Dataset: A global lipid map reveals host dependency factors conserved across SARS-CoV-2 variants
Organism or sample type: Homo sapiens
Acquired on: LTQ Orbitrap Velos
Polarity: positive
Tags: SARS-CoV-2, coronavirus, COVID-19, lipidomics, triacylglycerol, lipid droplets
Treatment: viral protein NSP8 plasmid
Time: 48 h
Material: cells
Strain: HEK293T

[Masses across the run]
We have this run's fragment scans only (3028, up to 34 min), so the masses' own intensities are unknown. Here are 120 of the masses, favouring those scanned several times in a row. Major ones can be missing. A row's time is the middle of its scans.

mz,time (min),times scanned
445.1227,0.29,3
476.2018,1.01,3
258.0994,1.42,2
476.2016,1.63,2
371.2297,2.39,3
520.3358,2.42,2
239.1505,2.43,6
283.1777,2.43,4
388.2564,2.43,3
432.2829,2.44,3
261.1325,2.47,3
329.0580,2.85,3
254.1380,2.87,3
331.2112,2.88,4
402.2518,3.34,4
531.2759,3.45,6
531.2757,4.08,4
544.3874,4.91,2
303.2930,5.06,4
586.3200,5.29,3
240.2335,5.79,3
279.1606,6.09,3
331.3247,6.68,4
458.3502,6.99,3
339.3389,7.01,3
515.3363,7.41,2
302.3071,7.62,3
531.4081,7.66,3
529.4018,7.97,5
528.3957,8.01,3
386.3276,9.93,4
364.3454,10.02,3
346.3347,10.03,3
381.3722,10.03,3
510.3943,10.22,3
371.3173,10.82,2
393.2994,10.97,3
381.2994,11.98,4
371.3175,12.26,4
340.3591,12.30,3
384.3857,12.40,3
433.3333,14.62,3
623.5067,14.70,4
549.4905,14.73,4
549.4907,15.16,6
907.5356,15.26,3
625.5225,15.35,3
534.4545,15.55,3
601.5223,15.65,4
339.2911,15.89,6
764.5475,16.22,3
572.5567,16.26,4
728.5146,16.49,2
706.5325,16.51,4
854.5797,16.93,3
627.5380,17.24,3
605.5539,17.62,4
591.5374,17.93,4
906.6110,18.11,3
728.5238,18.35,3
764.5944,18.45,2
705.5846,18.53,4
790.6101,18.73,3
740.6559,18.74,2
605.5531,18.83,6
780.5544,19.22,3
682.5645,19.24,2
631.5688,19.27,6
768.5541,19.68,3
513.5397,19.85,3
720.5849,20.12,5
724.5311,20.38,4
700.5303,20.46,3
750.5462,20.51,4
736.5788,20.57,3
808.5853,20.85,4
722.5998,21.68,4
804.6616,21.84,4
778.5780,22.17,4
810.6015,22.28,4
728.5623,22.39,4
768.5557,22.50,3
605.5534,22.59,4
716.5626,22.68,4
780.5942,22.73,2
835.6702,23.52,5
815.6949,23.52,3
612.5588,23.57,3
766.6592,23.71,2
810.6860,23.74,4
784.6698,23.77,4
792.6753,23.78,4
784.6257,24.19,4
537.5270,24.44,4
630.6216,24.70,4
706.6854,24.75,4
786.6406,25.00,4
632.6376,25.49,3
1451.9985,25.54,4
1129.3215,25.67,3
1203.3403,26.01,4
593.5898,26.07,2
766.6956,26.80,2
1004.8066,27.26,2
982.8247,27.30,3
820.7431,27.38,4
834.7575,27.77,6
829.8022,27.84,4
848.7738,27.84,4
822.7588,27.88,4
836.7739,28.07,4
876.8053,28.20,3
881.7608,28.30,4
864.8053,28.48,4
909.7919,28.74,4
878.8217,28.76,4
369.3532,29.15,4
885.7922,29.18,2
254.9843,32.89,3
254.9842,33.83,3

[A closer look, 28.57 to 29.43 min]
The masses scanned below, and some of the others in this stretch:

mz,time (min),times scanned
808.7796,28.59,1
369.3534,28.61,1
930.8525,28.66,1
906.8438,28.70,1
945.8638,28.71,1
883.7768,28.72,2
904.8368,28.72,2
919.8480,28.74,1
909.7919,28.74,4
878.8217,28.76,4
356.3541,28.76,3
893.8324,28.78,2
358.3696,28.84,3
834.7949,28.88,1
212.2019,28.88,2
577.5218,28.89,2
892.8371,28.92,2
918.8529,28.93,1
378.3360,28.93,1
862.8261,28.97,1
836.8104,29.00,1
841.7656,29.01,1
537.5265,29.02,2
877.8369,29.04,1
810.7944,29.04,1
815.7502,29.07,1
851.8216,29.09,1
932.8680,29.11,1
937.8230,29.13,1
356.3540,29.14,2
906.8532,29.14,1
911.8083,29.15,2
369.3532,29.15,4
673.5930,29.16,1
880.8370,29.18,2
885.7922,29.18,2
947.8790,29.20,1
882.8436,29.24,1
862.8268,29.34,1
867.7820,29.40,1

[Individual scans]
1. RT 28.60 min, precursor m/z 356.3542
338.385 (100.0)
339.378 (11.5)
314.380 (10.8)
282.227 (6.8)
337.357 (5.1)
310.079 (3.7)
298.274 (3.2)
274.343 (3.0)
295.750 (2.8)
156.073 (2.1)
Ion formula probably C22H46NO2+. Much of the strong signal is not assigned to this ion.

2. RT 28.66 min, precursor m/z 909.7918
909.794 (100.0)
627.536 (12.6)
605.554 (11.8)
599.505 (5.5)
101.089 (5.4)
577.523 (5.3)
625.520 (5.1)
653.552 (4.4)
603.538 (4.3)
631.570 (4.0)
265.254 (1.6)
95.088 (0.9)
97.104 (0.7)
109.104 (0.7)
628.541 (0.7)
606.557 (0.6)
C57H106NaO6+; most likely C57H106O6 as [M+Na]+. No structure assigned. Confidence 0.93. Class: Glycerolipids.
Annotated peaks:
m/z 265.254 C18H33O+
m/z 577.523 C37H69O4+
m/z 603.538 C39H71O4+
m/z 605.554 C39H73O4+
m/z 625.520 C39H70NaO4+
m/z 627.536 C39H72NaO4+
m/z 631.570 C41H75O4+
m/z 653.552 C41H74NaO4+
m/z 909.794 C57H106NaO6+ (precursor)

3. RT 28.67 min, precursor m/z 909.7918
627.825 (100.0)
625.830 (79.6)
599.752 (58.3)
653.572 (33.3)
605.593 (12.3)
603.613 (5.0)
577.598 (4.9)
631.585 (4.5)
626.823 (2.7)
Ion formula C57H106NaO6+; adduct and structure open. This scan alone may not settle the call.

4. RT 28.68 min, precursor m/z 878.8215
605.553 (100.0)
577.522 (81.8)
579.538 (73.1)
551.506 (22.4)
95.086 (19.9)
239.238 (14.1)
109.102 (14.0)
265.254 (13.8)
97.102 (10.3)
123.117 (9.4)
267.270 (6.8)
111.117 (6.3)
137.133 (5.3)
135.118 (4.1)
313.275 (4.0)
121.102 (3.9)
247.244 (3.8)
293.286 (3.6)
[M+NH4]+ of TG 52:1, C55H104O6 (rule-based lipid annotation).
Annotated peaks:
m/z 95.086 C7H11+
m/z 97.102 C7H13+
m/z 109.102 C8H13+
m/z 111.117 C8H15+
m/z 123.117 C9H15+
m/z 135.118 C10H15+
m/z 137.133 C10H17+
m/z 239.238 C16H31O+
m/z 265.254 C18H33O+
m/z 267.270 C18H35O+
m/z 313.275 C19H37O3+
m/z 551.506 C35H67O4+
m/z 577.522 C37H69O4+
m/z 579.538 C37H71O4+
m/z 605.553 C39H73O4+

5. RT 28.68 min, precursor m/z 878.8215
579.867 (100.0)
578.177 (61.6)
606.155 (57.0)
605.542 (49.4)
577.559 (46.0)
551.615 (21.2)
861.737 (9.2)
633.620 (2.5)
Ion formula probably C55H108NO6+. Much of the strong signal is not assigned to this ion.

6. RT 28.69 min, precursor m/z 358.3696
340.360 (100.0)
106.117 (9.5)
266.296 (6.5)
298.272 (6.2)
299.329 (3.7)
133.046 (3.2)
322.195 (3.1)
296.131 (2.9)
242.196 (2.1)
Ion formula C22H48NO2+; adduct and structure open. Confidence 0.97.
Annotated peaks:
m/z 340.360 C22H46NO+

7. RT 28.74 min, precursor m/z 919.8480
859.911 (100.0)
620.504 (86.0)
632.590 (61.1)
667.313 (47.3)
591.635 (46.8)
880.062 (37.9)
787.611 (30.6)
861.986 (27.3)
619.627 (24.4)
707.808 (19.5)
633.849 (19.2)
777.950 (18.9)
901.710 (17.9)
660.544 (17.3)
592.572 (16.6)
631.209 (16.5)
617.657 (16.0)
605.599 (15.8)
Ion formula probably C57H111N2O6+. This ion alone may not settle the call.

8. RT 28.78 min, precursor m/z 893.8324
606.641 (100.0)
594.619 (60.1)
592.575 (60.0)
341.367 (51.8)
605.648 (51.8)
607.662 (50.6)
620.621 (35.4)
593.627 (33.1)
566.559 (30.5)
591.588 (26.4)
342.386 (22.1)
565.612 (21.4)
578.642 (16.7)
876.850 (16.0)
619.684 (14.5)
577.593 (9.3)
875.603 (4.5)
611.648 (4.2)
Ion formula probably C55H109N2O6+. This ion alone may not settle the call.

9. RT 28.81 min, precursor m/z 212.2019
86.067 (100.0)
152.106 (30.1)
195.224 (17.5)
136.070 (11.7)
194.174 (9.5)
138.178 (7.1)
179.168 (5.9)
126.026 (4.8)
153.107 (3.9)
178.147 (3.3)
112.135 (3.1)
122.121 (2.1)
Ion formula probably C13H26NO+. Much of the strong signal is not assigned to this ion.

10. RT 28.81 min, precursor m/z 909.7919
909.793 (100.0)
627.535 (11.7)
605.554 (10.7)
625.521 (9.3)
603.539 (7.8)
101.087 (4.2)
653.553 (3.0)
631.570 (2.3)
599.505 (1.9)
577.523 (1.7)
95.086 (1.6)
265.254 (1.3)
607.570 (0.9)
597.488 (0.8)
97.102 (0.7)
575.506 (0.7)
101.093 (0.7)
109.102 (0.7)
C57H106NaO6+; most likely C57H106O6 as [M+Na]+. No structure assigned. Confidence 0.97.
Annotated peaks:
m/z 95.086 C7H11+
m/z 97.102 C7H13+
m/z 109.102 C8H13+
m/z 265.254 C18H33O+
m/z 577.523 C37H69O4+
m/z 597.488 C37H66NaO4+
m/z 603.539 C39H71O4+
m/z 605.554 C39H73O4+
m/z 607.570 C39H75O4+
m/z 625.521 C39H70NaO4+
m/z 627.535 C39H72NaO4+
m/z 631.570 C41H75O4+
m/z 653.553 C41H74NaO4+
m/z 909.793 C57H106NaO6+ (precursor)

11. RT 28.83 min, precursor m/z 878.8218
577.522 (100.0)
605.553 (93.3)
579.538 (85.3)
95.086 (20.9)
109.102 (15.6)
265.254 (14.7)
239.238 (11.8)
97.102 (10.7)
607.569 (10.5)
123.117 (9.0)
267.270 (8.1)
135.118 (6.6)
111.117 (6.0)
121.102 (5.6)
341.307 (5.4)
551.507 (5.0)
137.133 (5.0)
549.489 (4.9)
Lipid: TG 52:1 (C55H104O6, [M+NH4]+).
Annotated peaks:
m/z 95.086 C7H11+
m/z 97.102 C7H13+
m/z 109.102 C8H13+
m/z 111.117 C8H15+
m/z 121.102 C9H13+
m/z 123.117 C9H15+
m/z 135.118 C10H15+
m/z 137.133 C10H17+
m/z 239.238 C16H31O+
m/z 265.254 C18H33O+
m/z 267.270 C18H35O+
m/z 341.307 C21H41O3+
m/z 549.489 C35H65O4+
m/z 551.507 C35H67O4+
m/z 577.522 C37H69O4+
m/z 579.538 C37H71O4+
m/z 605.553 C39H73O4+
m/z 607.569 C39H75O4+

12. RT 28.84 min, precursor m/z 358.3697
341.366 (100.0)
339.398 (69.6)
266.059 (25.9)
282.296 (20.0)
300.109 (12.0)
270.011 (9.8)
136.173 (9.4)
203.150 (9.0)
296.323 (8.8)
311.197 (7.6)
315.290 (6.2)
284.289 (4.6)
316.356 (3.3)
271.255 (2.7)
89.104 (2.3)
Ion formula C22H48NO2+; adduct and structure open.

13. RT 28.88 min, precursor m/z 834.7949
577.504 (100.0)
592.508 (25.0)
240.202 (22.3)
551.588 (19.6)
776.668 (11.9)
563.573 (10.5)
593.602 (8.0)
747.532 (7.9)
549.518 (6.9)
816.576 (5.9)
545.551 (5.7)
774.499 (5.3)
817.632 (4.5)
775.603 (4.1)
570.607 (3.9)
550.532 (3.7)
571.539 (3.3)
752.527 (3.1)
Ion formula probably C53H104NO5+.

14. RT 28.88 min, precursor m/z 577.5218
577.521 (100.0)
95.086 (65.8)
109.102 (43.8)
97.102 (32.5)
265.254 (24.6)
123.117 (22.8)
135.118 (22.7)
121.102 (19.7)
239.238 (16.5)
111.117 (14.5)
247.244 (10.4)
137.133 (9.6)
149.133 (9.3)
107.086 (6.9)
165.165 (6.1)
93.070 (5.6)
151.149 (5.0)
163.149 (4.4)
Ion formula C37H69O4+; adduct and structure open. Confidence 1.00. Class: Glycerolipids.
Annotated peaks:
m/z 93.070 C7H9+
m/z 95.086 C7H11+
m/z 97.102 C7H13+
m/z 107.086 C8H11+
m/z 109.102 C8H13+
m/z 111.117 C8H15+
m/z 121.102 C9H13+
m/z 123.117 C9H15+
m/z 135.118 C10H15+
m/z 137.133 C10H17+
m/z 149.133 C11H17+
m/z 151.149 C11H19+
m/z 163.149 C12H19+
m/z 165.165 C12H21+
m/z 239.238 C16H31O+
m/z 247.244 C18H31+
m/z 265.254 C18H33O+
m/z 577.521 C37H69O4+ (precursor)

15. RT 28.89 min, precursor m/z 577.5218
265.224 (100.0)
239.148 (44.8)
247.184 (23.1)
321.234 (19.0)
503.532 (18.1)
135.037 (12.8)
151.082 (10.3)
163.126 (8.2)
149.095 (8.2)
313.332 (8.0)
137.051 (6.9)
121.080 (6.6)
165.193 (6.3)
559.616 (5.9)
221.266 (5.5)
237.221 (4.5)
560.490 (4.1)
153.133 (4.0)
Ion formula probably C37H69O4+. This scan alone may not settle the call. Much of the strong signal is not assigned to this ion.

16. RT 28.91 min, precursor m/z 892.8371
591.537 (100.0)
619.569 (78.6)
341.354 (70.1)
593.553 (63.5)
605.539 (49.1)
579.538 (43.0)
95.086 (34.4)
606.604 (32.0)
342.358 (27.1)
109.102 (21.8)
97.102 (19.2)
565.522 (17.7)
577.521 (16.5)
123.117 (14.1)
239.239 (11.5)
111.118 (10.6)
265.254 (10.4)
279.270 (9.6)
triacylglycerol; TG 53:1; C56H106O6; [M+NH4]+. Only the total of carbons and double bonds is known.
Annotated peaks:
m/z 95.086 C7H11+
m/z 97.102 C7H13+
m/z 109.102 C8H13+
m/z 111.118 C8H15+
m/z 123.117 C9H15+
m/z 239.239 C16H31O+
m/z 265.254 C18H33O+
m/z 279.270 C19H35O+
m/z 565.522 C36H69O4+
m/z 577.521 C37H69O4+
m/z 579.538 C37H71O4+
m/z 591.537 C38H71O4+
m/z 593.553 C38H73O4+
m/z 619.569 C40H75O4+

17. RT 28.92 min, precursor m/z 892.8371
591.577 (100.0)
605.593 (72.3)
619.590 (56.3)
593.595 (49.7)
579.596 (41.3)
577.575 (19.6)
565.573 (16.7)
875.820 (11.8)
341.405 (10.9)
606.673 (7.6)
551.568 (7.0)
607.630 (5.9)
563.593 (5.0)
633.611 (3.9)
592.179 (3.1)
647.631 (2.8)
Ion formula probably C56H110NO6+.

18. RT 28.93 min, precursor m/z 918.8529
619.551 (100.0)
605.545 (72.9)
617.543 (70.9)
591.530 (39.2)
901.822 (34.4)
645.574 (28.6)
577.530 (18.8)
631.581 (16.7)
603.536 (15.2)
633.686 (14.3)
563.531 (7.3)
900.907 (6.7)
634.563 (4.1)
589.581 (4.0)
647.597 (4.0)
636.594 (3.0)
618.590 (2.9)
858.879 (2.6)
Ion formula C58H112NO6+; adduct and structure open.

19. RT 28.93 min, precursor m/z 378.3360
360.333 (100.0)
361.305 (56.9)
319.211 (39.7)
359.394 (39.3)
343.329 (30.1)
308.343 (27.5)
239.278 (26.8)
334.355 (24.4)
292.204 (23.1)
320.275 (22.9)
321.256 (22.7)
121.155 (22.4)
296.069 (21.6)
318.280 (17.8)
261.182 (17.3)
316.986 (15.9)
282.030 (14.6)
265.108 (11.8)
Ion formula probably C22H45NNaO2+. This ion alone may not settle the call. Much of the strong signal is not assigned to this ion.

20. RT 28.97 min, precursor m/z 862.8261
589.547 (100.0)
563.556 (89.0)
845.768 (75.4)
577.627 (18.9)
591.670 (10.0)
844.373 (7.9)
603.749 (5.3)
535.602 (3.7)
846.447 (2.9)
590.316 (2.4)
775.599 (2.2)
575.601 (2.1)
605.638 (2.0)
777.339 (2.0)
Ion formula probably C55H108NO5+.

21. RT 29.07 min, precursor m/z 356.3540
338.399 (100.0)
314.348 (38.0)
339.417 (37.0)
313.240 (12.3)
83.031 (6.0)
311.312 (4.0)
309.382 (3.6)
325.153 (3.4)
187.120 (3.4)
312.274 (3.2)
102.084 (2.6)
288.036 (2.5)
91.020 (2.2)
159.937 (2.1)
Ion formula probably C22H46NO2+. Much of the strong signal is not assigned to this ion.

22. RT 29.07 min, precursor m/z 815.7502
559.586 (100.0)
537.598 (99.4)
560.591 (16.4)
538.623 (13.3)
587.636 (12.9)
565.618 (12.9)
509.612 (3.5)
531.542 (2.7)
Ion formula probably C51H100NaO5+. This ion alone may not settle the call. Confidence 0.71.
Annotated peaks:
m/z 537.598 C37H77O+
m/z 559.586 C39H75O+

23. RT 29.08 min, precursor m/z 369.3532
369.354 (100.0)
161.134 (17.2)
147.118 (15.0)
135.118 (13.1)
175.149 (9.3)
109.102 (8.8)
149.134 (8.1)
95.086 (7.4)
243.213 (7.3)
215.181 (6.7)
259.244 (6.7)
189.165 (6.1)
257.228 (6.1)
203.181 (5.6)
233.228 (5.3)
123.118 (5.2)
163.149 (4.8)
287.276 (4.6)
Ion formula C27H45+; adduct and structure open. Confidence 1.00. Class: Steroids and steroid derivatives.
Annotated peaks:
m/z 95.086 C7H11+
m/z 109.102 C8H13+
m/z 123.118 C9H15+
m/z 135.118 C10H15+
m/z 147.118 C11H15+
m/z 149.134 C11H17+
m/z 161.134 C12H17+
m/z 163.149 C12H19+
m/z 175.149 C13H19+
m/z 189.165 C14H21+
m/z 203.181 C15H23+
m/z 215.181 C16H23+
m/z 233.228 C17H29+
m/z 243.213 C18H27+
m/z 257.228 C19H29+
m/z 259.244 C19H31+
m/z 287.276 C21H35+
m/z 369.354 C27H45+ (precursor)

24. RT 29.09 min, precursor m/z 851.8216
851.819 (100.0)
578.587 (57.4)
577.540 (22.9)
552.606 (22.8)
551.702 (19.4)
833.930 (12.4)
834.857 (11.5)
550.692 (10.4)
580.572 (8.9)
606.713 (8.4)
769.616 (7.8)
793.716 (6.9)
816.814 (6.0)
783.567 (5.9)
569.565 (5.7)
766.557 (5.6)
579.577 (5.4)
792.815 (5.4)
Ion formula probably C53H107N2O5+. This scan alone may not settle the call.

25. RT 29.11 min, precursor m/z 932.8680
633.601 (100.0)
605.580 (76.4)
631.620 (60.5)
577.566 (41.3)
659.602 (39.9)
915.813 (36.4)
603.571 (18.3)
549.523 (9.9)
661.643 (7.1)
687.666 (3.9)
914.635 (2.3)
Ion formula C59H114NO6+; adduct and structure open.

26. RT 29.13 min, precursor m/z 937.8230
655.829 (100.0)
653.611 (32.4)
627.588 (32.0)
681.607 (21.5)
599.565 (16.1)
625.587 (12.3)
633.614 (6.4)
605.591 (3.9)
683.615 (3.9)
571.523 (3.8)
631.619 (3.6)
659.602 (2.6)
Ion formula C59H110NaO6+; adduct and structure open. This scan alone may not settle the call.

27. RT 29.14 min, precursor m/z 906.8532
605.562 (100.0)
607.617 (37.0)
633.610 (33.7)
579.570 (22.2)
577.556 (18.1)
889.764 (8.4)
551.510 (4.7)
Ion formula probably C57H112NO6+.

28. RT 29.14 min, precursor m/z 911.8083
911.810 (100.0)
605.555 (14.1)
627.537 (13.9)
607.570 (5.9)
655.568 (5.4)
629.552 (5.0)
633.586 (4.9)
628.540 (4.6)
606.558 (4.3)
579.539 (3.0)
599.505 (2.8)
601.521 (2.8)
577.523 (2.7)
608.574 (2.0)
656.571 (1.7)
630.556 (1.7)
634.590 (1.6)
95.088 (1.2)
C57H108NaO6+; most likely C57H108O6 as [M+Na]+. No structure assigned. Confidence 0.87.
Annotated peaks:
m/z 577.523 C37H69O4+
m/z 579.539 C37H71O4+
m/z 599.505 C37H68NaO4+
m/z 605.555 C39H73O4+
m/z 607.570 C39H75O4+
m/z 627.537 C39H72NaO4+
m/z 633.586 C41H77O4+
m/z 655.568 C41H76NaO4+
m/z 911.810 C57H108NaO6+ (precursor)

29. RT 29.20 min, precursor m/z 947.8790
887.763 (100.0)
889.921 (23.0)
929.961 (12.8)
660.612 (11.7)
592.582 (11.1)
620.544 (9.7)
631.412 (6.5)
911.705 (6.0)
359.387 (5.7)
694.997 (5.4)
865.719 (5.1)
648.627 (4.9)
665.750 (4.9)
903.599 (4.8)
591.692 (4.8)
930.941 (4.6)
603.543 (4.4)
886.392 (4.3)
Ion formula probably C59H115N2O6+. This ion alone may not settle the call.

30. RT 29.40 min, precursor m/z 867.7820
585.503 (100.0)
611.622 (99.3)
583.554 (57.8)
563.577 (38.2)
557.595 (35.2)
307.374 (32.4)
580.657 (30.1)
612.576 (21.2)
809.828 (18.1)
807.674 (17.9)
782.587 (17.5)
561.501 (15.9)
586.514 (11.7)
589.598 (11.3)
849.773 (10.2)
Ion formula probably C55H104NaO5+. This ion alone may not settle the call.

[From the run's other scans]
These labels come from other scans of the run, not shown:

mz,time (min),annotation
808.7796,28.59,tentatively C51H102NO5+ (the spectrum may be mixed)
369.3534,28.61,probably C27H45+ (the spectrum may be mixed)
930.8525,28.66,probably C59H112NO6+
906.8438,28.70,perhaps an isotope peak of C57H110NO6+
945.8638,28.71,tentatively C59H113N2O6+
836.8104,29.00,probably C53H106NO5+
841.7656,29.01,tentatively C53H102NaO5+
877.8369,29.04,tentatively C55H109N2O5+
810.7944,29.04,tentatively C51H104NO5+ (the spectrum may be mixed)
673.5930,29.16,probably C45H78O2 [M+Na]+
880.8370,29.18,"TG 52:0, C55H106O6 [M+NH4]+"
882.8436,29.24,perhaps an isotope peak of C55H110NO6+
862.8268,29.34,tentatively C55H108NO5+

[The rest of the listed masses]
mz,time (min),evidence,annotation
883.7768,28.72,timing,probably [M+Na]+ of the molecule that gives 878.8217 (TG 52:1)
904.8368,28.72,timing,probably [M+NH4]+ of the molecule that gives 909.7919 (C57H106O6)
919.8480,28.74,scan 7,tentatively C57H111N2O6+
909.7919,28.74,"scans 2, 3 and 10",probably C57H106O6 [M+Na]+
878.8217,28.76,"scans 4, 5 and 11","TG 52:1, C55H104O6 [M+NH4]+"
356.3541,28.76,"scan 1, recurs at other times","tentatively C22H46NO2+ (the spectrum may be mixed) (perhaps background, or a peak's tail)"
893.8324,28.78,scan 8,tentatively C55H109N2O6+
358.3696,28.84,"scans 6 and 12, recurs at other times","C22H48NO2+ (perhaps background, or a peak's tail)"
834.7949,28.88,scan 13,tentatively C53H104NO5+
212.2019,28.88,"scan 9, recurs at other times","tentatively C13H26NO+ (the spectrum may be mixed) (perhaps background, or a peak's tail)"
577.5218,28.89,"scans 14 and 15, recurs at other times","C37H69O4+ (perhaps background, or a peak's tail)"
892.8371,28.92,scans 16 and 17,"TG 53:1, C56H106O6 [M+NH4]+"
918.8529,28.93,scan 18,probably C58H112NO6+
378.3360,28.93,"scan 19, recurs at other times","tentatively C22H45NNaO2+ (the spectrum may be mixed) (perhaps background, or a peak's tail)"
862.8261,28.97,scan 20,tentatively C55H108NO5+
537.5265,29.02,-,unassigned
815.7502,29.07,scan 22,tentatively C51H100NaO5+
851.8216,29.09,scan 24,tentatively C53H107N2O5+
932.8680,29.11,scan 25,probably C59H114NO6+
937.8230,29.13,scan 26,probably C59H110NaO6+
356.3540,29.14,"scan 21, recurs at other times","tentatively C22H46NO2+ (the spectrum may be mixed) (perhaps background, or a peak's tail)"
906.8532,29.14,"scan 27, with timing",probably [M+NH4]+ of the molecule that gives 911.8083 (C57H108O6)
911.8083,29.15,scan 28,probably C57H108O6 [M+Na]+
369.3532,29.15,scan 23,C27H45+
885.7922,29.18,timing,probably [M+Na]+ of the molecule that gives 880.8370 (TG 52:0)
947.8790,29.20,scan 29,tentatively C59H115N2O6+
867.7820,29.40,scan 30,tentatively C55H104NaO5+

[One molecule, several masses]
- At 28.74 min, 2 masses probably come from one molecule, C57H106O6: 909.7919 [M+Na]+ and 904.8368 [M+NH4]+.
- At 28.76 min, 2 masses probably come from one molecule, TG 52:1 (C55H104O6): 878.8217 [M+NH4]+ and 883.7768 [M+Na]+.
- At 29.15 min, 2 masses probably come from one molecule, C57H108O6: 911.8083 [M+Na]+ and 906.8532 [M+NH4]+.
- At 29.18 min, 2 masses probably come from one molecule, TG 52:0 (C55H106O6): 880.8370 [M+NH4]+ and 885.7922 [M+Na]+.